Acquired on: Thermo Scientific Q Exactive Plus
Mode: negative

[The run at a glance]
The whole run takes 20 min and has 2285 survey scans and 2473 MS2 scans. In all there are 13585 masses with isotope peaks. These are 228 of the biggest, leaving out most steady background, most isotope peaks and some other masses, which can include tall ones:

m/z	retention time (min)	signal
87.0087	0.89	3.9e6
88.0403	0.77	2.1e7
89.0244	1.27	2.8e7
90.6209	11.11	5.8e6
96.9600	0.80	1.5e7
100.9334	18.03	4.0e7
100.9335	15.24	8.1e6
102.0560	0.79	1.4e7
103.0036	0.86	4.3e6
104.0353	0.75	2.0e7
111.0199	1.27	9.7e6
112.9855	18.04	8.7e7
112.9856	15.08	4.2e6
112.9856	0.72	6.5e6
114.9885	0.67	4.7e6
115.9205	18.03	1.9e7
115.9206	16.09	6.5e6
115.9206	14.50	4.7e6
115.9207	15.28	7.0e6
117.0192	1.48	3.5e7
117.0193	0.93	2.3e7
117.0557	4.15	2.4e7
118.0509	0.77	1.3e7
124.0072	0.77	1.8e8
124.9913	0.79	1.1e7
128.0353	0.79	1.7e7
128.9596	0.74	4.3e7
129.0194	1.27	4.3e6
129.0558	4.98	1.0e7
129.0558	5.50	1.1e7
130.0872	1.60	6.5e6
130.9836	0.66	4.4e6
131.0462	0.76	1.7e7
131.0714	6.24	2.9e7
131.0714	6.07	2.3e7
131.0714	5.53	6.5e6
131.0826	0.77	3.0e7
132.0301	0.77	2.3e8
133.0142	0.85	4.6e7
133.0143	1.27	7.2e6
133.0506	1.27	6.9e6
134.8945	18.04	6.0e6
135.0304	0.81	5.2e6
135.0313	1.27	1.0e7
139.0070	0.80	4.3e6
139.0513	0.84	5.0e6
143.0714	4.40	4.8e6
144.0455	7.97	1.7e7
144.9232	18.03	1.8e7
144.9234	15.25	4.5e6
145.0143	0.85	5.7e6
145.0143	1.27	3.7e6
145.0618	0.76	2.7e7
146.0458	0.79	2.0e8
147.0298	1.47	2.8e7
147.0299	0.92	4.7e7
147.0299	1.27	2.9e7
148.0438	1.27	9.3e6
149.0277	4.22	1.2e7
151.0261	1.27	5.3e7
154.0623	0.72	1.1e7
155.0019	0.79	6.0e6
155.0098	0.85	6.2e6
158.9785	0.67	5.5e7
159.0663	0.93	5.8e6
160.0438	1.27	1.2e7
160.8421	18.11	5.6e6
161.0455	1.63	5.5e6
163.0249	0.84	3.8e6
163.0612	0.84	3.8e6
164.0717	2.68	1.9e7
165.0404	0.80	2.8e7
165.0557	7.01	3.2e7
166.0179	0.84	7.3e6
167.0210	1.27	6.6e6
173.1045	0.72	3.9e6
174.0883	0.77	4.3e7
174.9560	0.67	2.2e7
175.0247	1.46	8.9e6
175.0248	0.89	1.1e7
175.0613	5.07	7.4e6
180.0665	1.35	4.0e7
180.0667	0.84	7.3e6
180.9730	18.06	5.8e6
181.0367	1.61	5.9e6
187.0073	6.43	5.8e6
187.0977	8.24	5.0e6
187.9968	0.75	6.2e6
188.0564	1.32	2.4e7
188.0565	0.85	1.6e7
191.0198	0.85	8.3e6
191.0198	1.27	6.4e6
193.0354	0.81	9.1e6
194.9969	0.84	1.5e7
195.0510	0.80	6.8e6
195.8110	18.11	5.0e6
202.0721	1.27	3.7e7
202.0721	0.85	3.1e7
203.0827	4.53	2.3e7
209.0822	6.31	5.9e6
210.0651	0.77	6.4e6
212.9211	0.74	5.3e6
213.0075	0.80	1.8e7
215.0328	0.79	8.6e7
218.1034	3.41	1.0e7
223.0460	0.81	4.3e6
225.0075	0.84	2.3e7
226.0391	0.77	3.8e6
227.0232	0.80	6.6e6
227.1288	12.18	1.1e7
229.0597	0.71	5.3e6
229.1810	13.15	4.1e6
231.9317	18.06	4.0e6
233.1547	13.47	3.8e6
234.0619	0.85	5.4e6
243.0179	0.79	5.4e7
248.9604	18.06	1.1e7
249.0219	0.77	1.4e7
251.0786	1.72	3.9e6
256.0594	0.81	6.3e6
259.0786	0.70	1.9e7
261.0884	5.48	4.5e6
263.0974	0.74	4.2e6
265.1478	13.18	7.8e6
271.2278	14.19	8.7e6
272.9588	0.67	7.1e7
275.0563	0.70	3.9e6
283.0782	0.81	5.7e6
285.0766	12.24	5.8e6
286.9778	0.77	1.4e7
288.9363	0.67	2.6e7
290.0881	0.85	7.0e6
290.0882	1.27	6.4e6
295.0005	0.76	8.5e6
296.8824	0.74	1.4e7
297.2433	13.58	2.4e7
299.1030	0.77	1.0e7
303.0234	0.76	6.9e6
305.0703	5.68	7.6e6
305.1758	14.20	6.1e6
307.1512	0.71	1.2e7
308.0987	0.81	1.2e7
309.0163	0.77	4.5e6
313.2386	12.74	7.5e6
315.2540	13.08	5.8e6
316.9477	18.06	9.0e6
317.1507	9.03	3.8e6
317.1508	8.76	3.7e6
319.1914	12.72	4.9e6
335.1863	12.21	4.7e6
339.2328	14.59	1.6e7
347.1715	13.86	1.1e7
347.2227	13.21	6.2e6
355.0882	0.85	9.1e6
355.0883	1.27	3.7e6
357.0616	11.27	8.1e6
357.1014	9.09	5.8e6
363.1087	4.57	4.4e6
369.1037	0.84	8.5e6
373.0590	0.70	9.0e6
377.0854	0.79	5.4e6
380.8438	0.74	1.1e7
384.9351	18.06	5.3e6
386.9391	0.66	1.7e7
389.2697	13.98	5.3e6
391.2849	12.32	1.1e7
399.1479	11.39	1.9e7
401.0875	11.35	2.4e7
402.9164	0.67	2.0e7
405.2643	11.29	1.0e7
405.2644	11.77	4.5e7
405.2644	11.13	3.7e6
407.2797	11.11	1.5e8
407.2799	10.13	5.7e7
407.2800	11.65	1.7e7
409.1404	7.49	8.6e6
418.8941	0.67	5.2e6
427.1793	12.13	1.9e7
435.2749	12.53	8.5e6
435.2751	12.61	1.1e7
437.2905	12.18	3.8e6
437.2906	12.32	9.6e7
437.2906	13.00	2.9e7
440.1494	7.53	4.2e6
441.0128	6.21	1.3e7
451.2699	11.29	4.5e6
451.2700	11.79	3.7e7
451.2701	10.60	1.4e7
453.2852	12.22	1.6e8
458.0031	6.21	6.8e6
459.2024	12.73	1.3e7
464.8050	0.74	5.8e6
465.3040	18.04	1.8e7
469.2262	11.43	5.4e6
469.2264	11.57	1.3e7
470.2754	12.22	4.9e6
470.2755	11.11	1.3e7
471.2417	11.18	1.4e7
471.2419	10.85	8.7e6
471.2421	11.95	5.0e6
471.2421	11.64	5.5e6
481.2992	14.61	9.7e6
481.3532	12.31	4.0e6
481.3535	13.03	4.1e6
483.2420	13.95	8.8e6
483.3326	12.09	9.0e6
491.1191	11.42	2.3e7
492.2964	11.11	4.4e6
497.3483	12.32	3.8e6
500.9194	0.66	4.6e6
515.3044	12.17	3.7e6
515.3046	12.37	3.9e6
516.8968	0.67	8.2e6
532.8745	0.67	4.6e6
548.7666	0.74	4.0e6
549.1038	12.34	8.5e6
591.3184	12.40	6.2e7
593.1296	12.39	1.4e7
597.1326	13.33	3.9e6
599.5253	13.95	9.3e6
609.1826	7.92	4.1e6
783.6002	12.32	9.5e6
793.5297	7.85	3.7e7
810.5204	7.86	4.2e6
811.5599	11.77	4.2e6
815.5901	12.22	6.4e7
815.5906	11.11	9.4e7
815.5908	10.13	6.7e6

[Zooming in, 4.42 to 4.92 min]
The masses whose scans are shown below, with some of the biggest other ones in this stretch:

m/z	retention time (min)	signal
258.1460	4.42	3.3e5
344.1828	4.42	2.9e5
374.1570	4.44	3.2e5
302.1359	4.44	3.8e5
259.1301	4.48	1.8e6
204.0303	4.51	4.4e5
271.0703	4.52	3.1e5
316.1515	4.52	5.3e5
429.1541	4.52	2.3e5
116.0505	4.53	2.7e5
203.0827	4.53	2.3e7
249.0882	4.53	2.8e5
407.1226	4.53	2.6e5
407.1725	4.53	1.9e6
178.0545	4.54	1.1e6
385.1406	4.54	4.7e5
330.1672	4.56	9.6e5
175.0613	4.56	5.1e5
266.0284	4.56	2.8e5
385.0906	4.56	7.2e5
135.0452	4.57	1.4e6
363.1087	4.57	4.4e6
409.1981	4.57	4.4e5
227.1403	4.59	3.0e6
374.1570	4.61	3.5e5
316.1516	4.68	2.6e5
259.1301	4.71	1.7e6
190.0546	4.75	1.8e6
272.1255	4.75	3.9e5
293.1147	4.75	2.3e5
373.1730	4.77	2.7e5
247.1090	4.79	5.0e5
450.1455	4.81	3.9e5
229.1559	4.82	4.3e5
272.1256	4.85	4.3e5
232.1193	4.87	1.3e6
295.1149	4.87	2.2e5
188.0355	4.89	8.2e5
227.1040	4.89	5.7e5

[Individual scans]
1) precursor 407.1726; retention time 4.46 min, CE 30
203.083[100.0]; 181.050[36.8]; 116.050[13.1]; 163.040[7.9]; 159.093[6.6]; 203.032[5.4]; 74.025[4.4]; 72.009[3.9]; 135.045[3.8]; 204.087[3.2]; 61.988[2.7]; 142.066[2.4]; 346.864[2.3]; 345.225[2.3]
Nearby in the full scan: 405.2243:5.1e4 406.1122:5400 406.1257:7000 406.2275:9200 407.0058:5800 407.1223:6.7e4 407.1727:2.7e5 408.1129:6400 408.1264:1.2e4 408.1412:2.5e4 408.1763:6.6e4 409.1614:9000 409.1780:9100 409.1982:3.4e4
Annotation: Composition C22H23N4O4-; not identified further. Confidence 0.99.
Peak formulas, by exact mass:
  203.083 = C11H11N2O2-
  181.050 = C9H9O4-
  163.040 = C9H7O3-
  159.093 = C10H11N2-
  116.050 = C8H6N-
  74.025 = C2H4NO2-

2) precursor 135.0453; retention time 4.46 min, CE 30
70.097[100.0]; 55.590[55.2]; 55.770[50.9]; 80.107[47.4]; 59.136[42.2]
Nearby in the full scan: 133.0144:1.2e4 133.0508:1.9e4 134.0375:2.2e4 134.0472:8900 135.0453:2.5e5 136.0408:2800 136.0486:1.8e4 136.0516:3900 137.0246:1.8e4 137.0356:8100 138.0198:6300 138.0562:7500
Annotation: Composition C8H7O2-; not identified further. A better scan would help confirm this. Much of the strong signal is not assigned to this ion.

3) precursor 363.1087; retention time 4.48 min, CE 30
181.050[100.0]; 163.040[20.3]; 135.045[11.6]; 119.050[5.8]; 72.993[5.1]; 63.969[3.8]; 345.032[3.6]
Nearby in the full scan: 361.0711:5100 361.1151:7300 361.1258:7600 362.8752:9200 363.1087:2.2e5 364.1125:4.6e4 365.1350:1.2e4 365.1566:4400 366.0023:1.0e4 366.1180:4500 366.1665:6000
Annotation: Composition C18H19O8-; not identified further. Confidence 1.00. Class: Phenylpropanoic acids.
Peak formulas, by exact mass:
  181.050 = C9H9O4-
  163.040 = C9H7O3-
  135.045 = C8H7O2-
  119.050 = C8H7O-
  72.993 = C2HO3-

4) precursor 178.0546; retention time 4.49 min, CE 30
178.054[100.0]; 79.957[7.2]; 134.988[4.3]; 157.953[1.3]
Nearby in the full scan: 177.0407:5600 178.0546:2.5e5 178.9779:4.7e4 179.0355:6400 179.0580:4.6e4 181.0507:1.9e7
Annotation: Ion C6H12NO3S-, likely [M-H]- of C6H13NO3S; structure open. Confidence 0.92.
Candidates for C6H13NO3S [M-H]-, with the chance of each:
  Cyclamate, O=S(=O)(O)NC1CCCCC1: 41%
  4-methylpiperidine-1-sulfonic acid, CC1CCN(S(=O)(=O)O)CC1: 3%
  something else: 56%

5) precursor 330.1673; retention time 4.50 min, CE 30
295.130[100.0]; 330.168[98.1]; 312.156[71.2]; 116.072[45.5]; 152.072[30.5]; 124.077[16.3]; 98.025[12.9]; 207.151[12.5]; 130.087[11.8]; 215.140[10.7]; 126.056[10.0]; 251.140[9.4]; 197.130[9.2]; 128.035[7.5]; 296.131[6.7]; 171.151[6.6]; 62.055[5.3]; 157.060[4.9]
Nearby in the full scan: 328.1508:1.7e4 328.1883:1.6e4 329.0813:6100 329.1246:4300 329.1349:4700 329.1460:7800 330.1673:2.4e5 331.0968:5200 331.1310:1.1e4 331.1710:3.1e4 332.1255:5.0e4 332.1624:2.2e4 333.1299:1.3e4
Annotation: [M-H]- of C14H25N3O6; a weak lead is Asp-Val-Val, CC(C)C(NC(=O)C(NC(=O)C(N)CC(=O)O)C(C)C)C(=O)O or something close to it. Confidence 0.53. Class: Polypeptides.
Peak formulas, by exact mass:
  330.168 = C14H24N3O6- (precursor)
  312.156 = C14H22N3O5- (loss of H2O)
  295.130 = C14H19N2O5- (loss of H2O + NH3)
  251.140 = C13H19N2O3- (loss of CH5NO3)
  215.140 = C10H19N2O3-
  207.151 = C12H19N2O-
  197.130 = C10H17N2O2-
  171.151 = C9H19N2O-
  152.072 = C8H10NO2-
  130.087 = C6H12NO2-
  128.035 = C5H6NO3-
  126.056 = C6H8NO2-
  124.077 = C7H10NO-
  116.072 = C5H10NO2-
  98.025 = C4H4NO2-

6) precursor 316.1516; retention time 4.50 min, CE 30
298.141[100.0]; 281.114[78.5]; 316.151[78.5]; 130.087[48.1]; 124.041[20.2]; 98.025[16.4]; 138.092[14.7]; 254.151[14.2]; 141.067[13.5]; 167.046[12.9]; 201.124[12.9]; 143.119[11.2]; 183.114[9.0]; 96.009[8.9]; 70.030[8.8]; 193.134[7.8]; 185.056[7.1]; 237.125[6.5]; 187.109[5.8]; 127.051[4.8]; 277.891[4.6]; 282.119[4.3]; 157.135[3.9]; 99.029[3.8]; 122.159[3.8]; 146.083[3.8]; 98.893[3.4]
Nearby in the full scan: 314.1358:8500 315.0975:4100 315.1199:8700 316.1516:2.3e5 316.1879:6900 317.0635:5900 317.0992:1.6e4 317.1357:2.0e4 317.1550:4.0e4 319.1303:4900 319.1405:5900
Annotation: Ion C13H22N3O6-, likely [M-H]- of C13H23N3O6; structure open. Confidence 0.99. Class: Polypeptides.
Candidates for C13H23N3O6 [M-H]-, with the chance of each:
  Asp-Ala-Ile, CCC(C)C(NC(=O)C(C)NC(=O)C(N)CC(=O)O)C(=O)O: 8%
  Asp-Ala-Leu, CC(C)CC(NC(=O)C(C)NC(=O)C(N)CC(=O)O)C(=O)O: 4%
  something else: 88%
Peak formulas, by exact mass:
  316.151 = C13H22N3O6- (precursor)
  298.141 = C13H20N3O5- (loss of H2O)
  281.114 = C13H17N2O5- (loss of H2O + NH3)
  254.151 = C12H20N3O3- (loss of CH2O3)
  201.124 = C9H17N2O3-
  193.134 = C11H17N2O-
  187.109 = C8H15N2O3-
  185.056 = C7H9N2O4-
  183.114 = C9H15N2O2-
  167.046 = C7H7N2O3-
  143.119 = C7H15N2O-
  141.067 = C6H9N2O2-
  138.092 = C8H12NO-
  130.087 = C6H12NO2-
  127.051 = C5H7N2O2-
  124.041 = C6H6NO2-
  98.025 = C4H4NO2-
  96.009 = C4H2NO2-
  70.030 = C3H4NO-

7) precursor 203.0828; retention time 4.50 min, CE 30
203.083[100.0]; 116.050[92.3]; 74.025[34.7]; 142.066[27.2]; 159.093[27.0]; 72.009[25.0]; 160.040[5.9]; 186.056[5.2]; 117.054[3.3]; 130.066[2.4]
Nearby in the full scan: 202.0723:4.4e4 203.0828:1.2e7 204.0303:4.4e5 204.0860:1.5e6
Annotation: Putatively Tryptophan (C11H12N2O2, [M-H]-): NC(Cc1c[nH]c2ccccc12)C(=O)O. (Organoheterocyclic compounds > Indoles and derivatives).
Peak formulas, by exact mass:
  203.083 = C11H11N2O2- (precursor)
  186.056 = C11H8NO2- (loss of NH3)
  159.093 = C10H11N2- (loss of CO2)
  142.066 = C10H8N- (loss of CH3NO2)
  130.066 = C9H8N- (piece *Cc1c[nH]c2ccccc12)
  116.050 = C8H6N- (piece *c1c[nH]c2ccccc12)
  74.025 = C2H4NO2- glycinate
  72.009 = C2H2NO2-

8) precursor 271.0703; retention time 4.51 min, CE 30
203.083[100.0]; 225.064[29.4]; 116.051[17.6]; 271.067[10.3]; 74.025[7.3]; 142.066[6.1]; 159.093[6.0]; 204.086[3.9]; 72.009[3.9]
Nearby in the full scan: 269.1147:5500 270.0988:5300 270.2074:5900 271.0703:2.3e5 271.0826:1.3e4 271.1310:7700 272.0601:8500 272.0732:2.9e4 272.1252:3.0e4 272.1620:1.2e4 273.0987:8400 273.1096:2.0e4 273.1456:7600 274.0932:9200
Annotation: Comes out with scan 7, and the two masses fit one molecule, C11H12N2O2, as [M-H]- there and [M-H+HCOONa]- here. So this ion is probably C12H12N2NaO4-.
Peak formulas, by exact mass:
  271.067 = C12H12N2NaO4- (precursor)
  225.064 = C11H10N2NaO2- (loss of CH2O2)
  203.083 = C11H11N2O2- (loss of CHNaO2)
  159.093 = C10H11N2-
  142.066 = C10H8N-
  116.051 = C8H6N-
  74.025 = C2H4NO2-

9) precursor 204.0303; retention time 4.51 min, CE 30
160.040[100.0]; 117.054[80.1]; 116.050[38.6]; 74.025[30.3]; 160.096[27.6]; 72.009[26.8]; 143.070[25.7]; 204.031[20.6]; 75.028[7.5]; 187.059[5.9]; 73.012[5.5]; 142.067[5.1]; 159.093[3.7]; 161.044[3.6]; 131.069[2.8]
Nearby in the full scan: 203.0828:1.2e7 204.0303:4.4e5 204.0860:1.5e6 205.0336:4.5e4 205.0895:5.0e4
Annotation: Ion C10H6NO4-, likely [M-H]- of C10H7NO4; structure open. Confidence 1.00.
Candidates for C10H7NO4 [M-H]-, with the chance of each:
  xanthurenic acid, O=C(O)c1cc(O)c2cccc(O)c2n1: 6%
  1H-indole-2,7-dicarboxylic acid, O=C(O)c1cc2cccc(C(=O)O)c2[nH]1: 5%
  something else: 89%
Peak formulas, by exact mass:
  204.031 = C10H6NO4- (precursor)
  160.040 = C9H6NO2- (loss of CO2)
  116.050 = C8H6N- (loss of C2O4)
  72.009 = C2H2NO2-

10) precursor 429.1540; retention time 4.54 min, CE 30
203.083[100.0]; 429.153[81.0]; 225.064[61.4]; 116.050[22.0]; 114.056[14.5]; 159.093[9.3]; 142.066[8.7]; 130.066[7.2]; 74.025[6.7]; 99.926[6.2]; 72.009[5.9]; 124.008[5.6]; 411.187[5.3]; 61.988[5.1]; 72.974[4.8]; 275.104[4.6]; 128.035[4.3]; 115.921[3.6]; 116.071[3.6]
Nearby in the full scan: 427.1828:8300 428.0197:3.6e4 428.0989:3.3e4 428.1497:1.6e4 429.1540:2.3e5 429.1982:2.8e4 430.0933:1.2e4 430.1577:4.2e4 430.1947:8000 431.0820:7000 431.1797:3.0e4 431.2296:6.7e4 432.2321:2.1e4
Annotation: Comes out with scan 7, and the two masses fit one molecule, C11H12N2O2, as [M-H]- there and [2M+Na-2H]- here. The ion is then C22H22N4NaO4-.
Peak formulas, by exact mass:
  429.153 = C22H22N4NaO4- (precursor)
  275.104 = C14H15N2O4-
  225.064 = C11H10N2NaO2-
  203.083 = C11H11N2O2-
  159.093 = C10H11N2-
  142.066 = C10H8N-
  130.066 = C9H8N-
  128.035 = C5H6NO3-
  116.050 = C8H6N-
  114.056 = C5H8NO2-
  74.025 = C2H4NO2-
  72.009 = C2H2NO2-

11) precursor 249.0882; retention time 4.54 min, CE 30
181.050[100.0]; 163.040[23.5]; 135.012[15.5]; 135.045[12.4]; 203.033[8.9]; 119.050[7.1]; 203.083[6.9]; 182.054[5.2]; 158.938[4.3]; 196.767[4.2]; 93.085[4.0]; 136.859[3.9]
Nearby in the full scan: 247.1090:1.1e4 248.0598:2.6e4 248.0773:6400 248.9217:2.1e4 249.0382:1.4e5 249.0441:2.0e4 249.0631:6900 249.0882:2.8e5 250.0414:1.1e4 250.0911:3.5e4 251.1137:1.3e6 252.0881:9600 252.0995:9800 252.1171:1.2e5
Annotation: Appears at about the same time as scan 7, and together they fit one molecule, C11H12N2O2, as [M-H]- there and [M+HCOO]- here. The ion is then C12H13N2O4-.
Peak formulas, by exact mass:
  203.083 = C11H11N2O2- (loss of CH2O2)
  181.050 = C9H9O4- (loss of C3H4N2)
  163.040 = C9H7O3- (loss of C3H6N2O)
  135.045 = C8H7O2-
  119.050 = C8H7O-

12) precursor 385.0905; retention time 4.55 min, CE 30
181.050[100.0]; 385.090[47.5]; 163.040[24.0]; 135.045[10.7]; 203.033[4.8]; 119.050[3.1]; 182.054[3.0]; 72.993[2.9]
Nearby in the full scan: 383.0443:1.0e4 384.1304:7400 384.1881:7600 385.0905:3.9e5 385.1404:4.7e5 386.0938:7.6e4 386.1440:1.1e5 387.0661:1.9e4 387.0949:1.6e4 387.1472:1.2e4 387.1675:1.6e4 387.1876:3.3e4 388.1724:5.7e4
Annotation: Composition C18H18NaO8-; not identified further. Another ion of the same compound would help confirm this. Confidence 0.98.
Peak formulas, by exact mass:
  385.090 = C18H18NaO8- (precursor)
  203.033 = C9H8NaO4-
  181.050 = C9H9O4-
  163.040 = C9H7O3-
  135.045 = C8H7O2-

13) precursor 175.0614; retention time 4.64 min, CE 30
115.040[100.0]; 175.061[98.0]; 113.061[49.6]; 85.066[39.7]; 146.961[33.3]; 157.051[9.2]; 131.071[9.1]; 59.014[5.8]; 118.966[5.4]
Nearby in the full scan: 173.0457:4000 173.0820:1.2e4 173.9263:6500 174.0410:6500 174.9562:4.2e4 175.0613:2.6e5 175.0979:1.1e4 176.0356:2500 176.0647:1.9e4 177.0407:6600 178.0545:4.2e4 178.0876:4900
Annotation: 2-Isopropylmalic acid, C7H12O5, [M-H]-, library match (level 2). SMILES C(C)(C)C(O)(CC(=O)O)C(=O)O. Class: Lipids and lipid-like molecules > Fatty Acyls.
Peak formulas, by exact mass:
  175.061 = C7H11O5- (precursor)
  157.051 = C7H9O4- (loss of H2O)
  131.071 = C6H11O3- (loss of CO2)
  115.040 = C5H7O3- (piece *C(O)(C(=O)O)C(C)C)
  113.061 = C6H9O2- (loss of CH2O3)
  85.066 = C5H9O- (loss of C2H2O4)
  59.014 = C2H3O2- acetate or sugar cross-ring ion

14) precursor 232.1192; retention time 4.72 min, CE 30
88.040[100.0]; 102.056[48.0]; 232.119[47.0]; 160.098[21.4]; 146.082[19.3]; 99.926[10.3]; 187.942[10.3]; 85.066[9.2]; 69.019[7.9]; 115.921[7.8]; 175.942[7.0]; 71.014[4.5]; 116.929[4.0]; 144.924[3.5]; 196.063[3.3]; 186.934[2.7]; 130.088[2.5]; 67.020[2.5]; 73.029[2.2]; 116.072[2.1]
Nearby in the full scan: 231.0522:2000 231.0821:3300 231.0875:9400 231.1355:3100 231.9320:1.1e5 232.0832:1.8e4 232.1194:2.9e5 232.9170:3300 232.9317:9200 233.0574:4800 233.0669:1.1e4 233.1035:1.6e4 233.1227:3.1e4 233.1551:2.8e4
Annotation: Ion C10H18NO5-, likely [M-H]- of C10H19NO5; structure open. Confidence 0.99.
Candidates for C10H19NO5 [M-H]-, with the chance of each:
  CC(O)C(C)(C)C(O)C(=O)NCCC(=O)O: 45%
  CC(C)(CCO)C(O)C(=O)NCCC(=O)O: 4%
  COCC(C)(C)C(O)C(=O)NCCC(=O)O: 3%
  something else: 48%
Peak formulas, by exact mass:
  232.119 = C10H18NO5- (precursor)
  160.098 = C7H14NO3- (loss of C3H4O2)
  146.082 = C6H12NO3- (loss of C4H6O2)
  102.056 = C4H8NO2-
  88.040 = C3H6NO2-
  85.066 = C5H9O-
  71.014 = C3H3O2-

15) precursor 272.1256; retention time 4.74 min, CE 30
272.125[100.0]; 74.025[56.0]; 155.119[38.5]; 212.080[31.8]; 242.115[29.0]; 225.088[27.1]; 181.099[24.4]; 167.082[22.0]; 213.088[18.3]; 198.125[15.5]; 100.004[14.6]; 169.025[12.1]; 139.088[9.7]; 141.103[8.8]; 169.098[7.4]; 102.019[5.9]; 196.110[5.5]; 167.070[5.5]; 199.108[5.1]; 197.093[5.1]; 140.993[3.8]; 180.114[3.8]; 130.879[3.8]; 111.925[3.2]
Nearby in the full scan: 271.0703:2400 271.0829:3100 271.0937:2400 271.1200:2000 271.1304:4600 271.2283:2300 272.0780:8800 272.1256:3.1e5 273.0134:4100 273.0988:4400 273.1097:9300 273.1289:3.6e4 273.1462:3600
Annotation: Best ion formula, uncertain: C11H18N3O5-. Confidence 0.74.
Peak formulas, by exact mass:
  272.125 = C11H18N3O5- (precursor)
  242.115 = C10H16N3O4- (loss of CH2O)
  225.088 = C10H13N2O4- (loss of CH5NO)
  213.088 = C9H13N2O4- (loss of C2H5NO)
  212.080 = C9H12N2O4-•
  199.108 = C9H15N2O3- (loss of C2H3NO2)
  198.125 = C9H16N3O2- (loss of C2H2O3)
  197.093 = C9H13N2O3- (loss of C2H5NO2)
  181.099 = C9H13N2O2- (loss of C2H5NO3)
  180.114 = C9H14N3O- (loss of C2H4O4)
  169.098 = C8H13N2O2-
  169.025 = C6H5N2O4-
  167.082 = C8H11N2O2-
  155.119 = C8H15N2O-
  141.103 = C7H13N2O-
  139.088 = C7H11N2O-
  102.019 = C3H4NO3-
  100.004 = C3H2NO3-
  74.025 = C2H4NO2-

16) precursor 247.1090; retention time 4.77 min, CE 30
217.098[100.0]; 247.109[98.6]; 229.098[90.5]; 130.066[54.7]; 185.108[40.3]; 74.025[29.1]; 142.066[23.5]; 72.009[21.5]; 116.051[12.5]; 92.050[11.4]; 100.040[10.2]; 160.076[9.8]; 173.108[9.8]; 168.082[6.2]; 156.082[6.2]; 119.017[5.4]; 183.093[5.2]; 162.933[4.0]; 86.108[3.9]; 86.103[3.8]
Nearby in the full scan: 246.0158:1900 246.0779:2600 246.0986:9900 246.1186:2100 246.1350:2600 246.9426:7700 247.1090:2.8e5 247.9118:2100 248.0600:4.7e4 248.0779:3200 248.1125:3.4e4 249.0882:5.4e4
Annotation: Ion C13H15N2O3-, likely [M-H]- of C13H16N2O3; structure open. Confidence 0.99.
Candidates for C13H16N2O3 [M-H]-, with the chance of each:
  2-amino-3-[2-(2-hydroxyethyl)-1H-indol-3-yl]propanoic acid, NC(Cc1c(CCO)[nH]c2ccccc12)C(=O)O: 34%
  NC(CC12OCCC1Nc1ccccc12)C(=O)O: 9%
  NC(CC12CCOC1Nc1ccccc12)C(=O)O: 6%
  NC(CC12COCC1Nc1ccccc12)C(=O)O: 4%
  something else: 47%
Peak formulas, by exact mass:
  247.109 = C13H15N2O3- (precursor)
  229.098 = C13H13N2O2- (loss of H2O)
  217.098 = C12H13N2O2- (loss of CH2O)
  185.108 = C12H13N2- (loss of CH2O3)
  183.093 = C12H11N2- (loss of CH2O2 + H2O)
  173.108 = C11H13N2- (loss of C2H2O3)
  168.082 = C12H10N- (loss of CH5NO3)
  160.076 = C10H10NO- (loss of C3H5NO2)
  156.082 = C11H10N- (loss of C2H5NO3)
  142.066 = C10H8N-
  130.066 = C9H8N-
  116.051 = C8H6N-
  100.040 = C4H6NO2-
  92.050 = C6H6N-
  74.025 = C2H4NO2-
  72.009 = C2H2NO2-

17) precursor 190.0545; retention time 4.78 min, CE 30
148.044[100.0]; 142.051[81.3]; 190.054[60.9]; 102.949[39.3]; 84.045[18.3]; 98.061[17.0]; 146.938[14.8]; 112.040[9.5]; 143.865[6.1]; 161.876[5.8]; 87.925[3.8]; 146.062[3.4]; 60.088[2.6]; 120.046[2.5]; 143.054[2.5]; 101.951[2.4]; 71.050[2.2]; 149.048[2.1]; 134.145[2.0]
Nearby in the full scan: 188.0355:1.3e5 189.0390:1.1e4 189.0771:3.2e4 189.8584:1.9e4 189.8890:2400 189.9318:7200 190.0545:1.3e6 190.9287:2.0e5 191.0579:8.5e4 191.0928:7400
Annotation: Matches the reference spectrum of N-acetyl-dl-methionine. Formula C7H13NO3S, ion [M-H]-, structure CSCCC(NC(C)=O)C(=O)O. Belongs to Carboxylic acids and derivatives.
Peak formulas, by exact mass:
  190.054 = C7H12NO3S- (precursor)
  148.044 = C5H10NO2S- (loss of C2H2O)
  142.051 = C6H8NO3- (loss of CH4S)
  112.040 = C5H6NO2- (loss of C2H6OS)
  98.061 = C5H8NO- (loss of C2H4O2S)
  84.045 = C4H6NO-
  71.050 = C4H7O-

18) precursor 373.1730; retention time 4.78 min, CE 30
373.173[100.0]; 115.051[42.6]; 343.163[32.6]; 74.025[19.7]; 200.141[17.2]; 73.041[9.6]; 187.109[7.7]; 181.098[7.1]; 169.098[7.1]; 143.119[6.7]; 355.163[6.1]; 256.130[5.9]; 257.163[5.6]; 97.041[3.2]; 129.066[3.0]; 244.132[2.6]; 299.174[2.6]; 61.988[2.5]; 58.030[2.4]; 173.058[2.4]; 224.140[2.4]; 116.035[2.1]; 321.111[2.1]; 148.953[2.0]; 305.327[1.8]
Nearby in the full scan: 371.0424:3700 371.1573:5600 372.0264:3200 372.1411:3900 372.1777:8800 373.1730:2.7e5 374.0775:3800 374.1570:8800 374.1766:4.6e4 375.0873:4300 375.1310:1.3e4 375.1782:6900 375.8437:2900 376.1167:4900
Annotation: Ion C15H25N4O7-, likely [M-H]- of C15H26N4O7; structure open. Confidence 0.99. Class: Polypeptides.
Peak formulas, by exact mass:
  373.173 = C15H25N4O7- (precursor)
  355.163 = C15H23N4O6- (loss of H2O)
  343.163 = C14H23N4O6- (loss of CH2O)
  256.130 = C11H18N3O4-
  224.140 = C11H18N3O2-
  200.141 = C9H18N3O2-
  187.109 = C8H15N2O3-
  181.098 = C9H13N2O2-
  169.098 = C8H13N2O2-
  143.119 = C7H15N2O-
  129.066 = C5H9N2O2-
  116.035 = C4H6NO3-
  115.051 = C4H7N2O2-
  97.041 = C4H5N2O-
  74.025 = C2H4NO2-
  73.041 = C2H5N2O-
  58.030 = C2H4NO-

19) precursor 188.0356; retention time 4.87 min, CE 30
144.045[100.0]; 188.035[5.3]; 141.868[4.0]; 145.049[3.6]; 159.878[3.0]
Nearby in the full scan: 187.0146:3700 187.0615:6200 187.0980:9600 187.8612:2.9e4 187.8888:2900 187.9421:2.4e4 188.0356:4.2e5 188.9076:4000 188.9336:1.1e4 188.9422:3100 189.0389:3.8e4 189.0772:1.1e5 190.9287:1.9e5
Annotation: Ion C10H6NO3-, likely [M-H]- of C10H7NO3; structure open. Confidence 0.99.
Candidates for C10H7NO3 [M-H]-, with the chance of each:
  Kynurenic acid, O=C(O)c1cc(=O)c2ccccc2[nH]1: 36%
  4-oxo-1H-quinoline-3-carboxylic acid, O=C(O)c1cnc2ccccc2c1O: 4%
  something else: 60%
Peak formulas, by exact mass:
  188.035 = C10H6NO3- (precursor)
  144.045 = C9H6NO- (loss of CO2)

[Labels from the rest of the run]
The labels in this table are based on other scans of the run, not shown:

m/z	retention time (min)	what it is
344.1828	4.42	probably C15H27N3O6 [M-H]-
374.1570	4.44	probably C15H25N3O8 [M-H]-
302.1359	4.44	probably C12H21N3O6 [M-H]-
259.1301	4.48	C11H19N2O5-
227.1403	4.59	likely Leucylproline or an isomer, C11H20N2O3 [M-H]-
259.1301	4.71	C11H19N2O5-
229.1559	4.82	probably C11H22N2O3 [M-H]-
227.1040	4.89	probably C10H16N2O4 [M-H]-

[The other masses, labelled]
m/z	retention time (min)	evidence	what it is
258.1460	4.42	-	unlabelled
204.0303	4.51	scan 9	probably C10H7NO4 [M-H]-
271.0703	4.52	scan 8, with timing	probably [M-H+HCOONa]- of the molecule that gives 203.0827 (putatively Tryptophan)
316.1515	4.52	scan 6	probably C13H23N3O6 [M-H]-
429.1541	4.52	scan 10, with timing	probably [2M+Na-2H]- of the molecule that gives 203.0827 (putatively Tryptophan)
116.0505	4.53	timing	probably an in-source fragment of the molecule that gives 203.0827 (putatively Tryptophan)
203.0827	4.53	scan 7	putatively Tryptophan, C11H12N2O2 [M-H]-
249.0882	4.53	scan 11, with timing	probably [M+HCOO]- of the molecule that gives 203.0827 (putatively Tryptophan)
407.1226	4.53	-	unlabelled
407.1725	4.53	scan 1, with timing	probably [2M-H]- of the molecule that gives 203.0827 (putatively Tryptophan)
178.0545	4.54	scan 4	probably C6H13NO3S [M-H]-
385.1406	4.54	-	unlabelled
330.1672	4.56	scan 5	tentatively Asp-Val-Val or an isomer, C14H25N3O6 [M-H]-
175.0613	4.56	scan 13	putatively 2-Isopropylmalic acid, C7H12O5 [M-H]-
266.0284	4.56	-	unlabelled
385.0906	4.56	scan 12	probably C18H18NaO8-
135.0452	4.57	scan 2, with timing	C8H7O2-, probably an in-source fragment of the molecule that gives 363.1087 (C18H19O8-)
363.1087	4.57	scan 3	C18H19O8-
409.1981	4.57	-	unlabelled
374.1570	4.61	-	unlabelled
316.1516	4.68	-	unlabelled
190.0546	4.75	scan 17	putatively N-acetyl-dl-methionine, C7H13NO3S [M-H]-
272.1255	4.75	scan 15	tentatively C11H18N3O5-
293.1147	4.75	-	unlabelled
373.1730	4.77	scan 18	probably C15H26N4O7 [M-H]-
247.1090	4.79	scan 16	probably C13H16N2O3 [M-H]-
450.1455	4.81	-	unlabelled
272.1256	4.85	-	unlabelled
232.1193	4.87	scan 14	probably C10H19NO5 [M-H]-
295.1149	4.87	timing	probably [M+NO3]- of the molecule that gives 232.1193 (C10H19NO5)
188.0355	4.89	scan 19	probably C10H7NO3 [M-H]-

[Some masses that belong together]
- At 4.53 min, 6 masses probably come from one molecule, putatively Tryptophan (C11H12N2O2): 203.0827 [M-H]-, 249.0882 [M+HCOO]-, 271.0703 [M-H+HCOONa]-, 407.1725 [2M-H]-, 429.1541 [2M+Na-2H]- and 116.0505 fragment.
- At 4.87 min, 2 masses probably come from one molecule, C10H19NO5: 232.1193 [M-H]- and 295.1149 [M+NO3]-.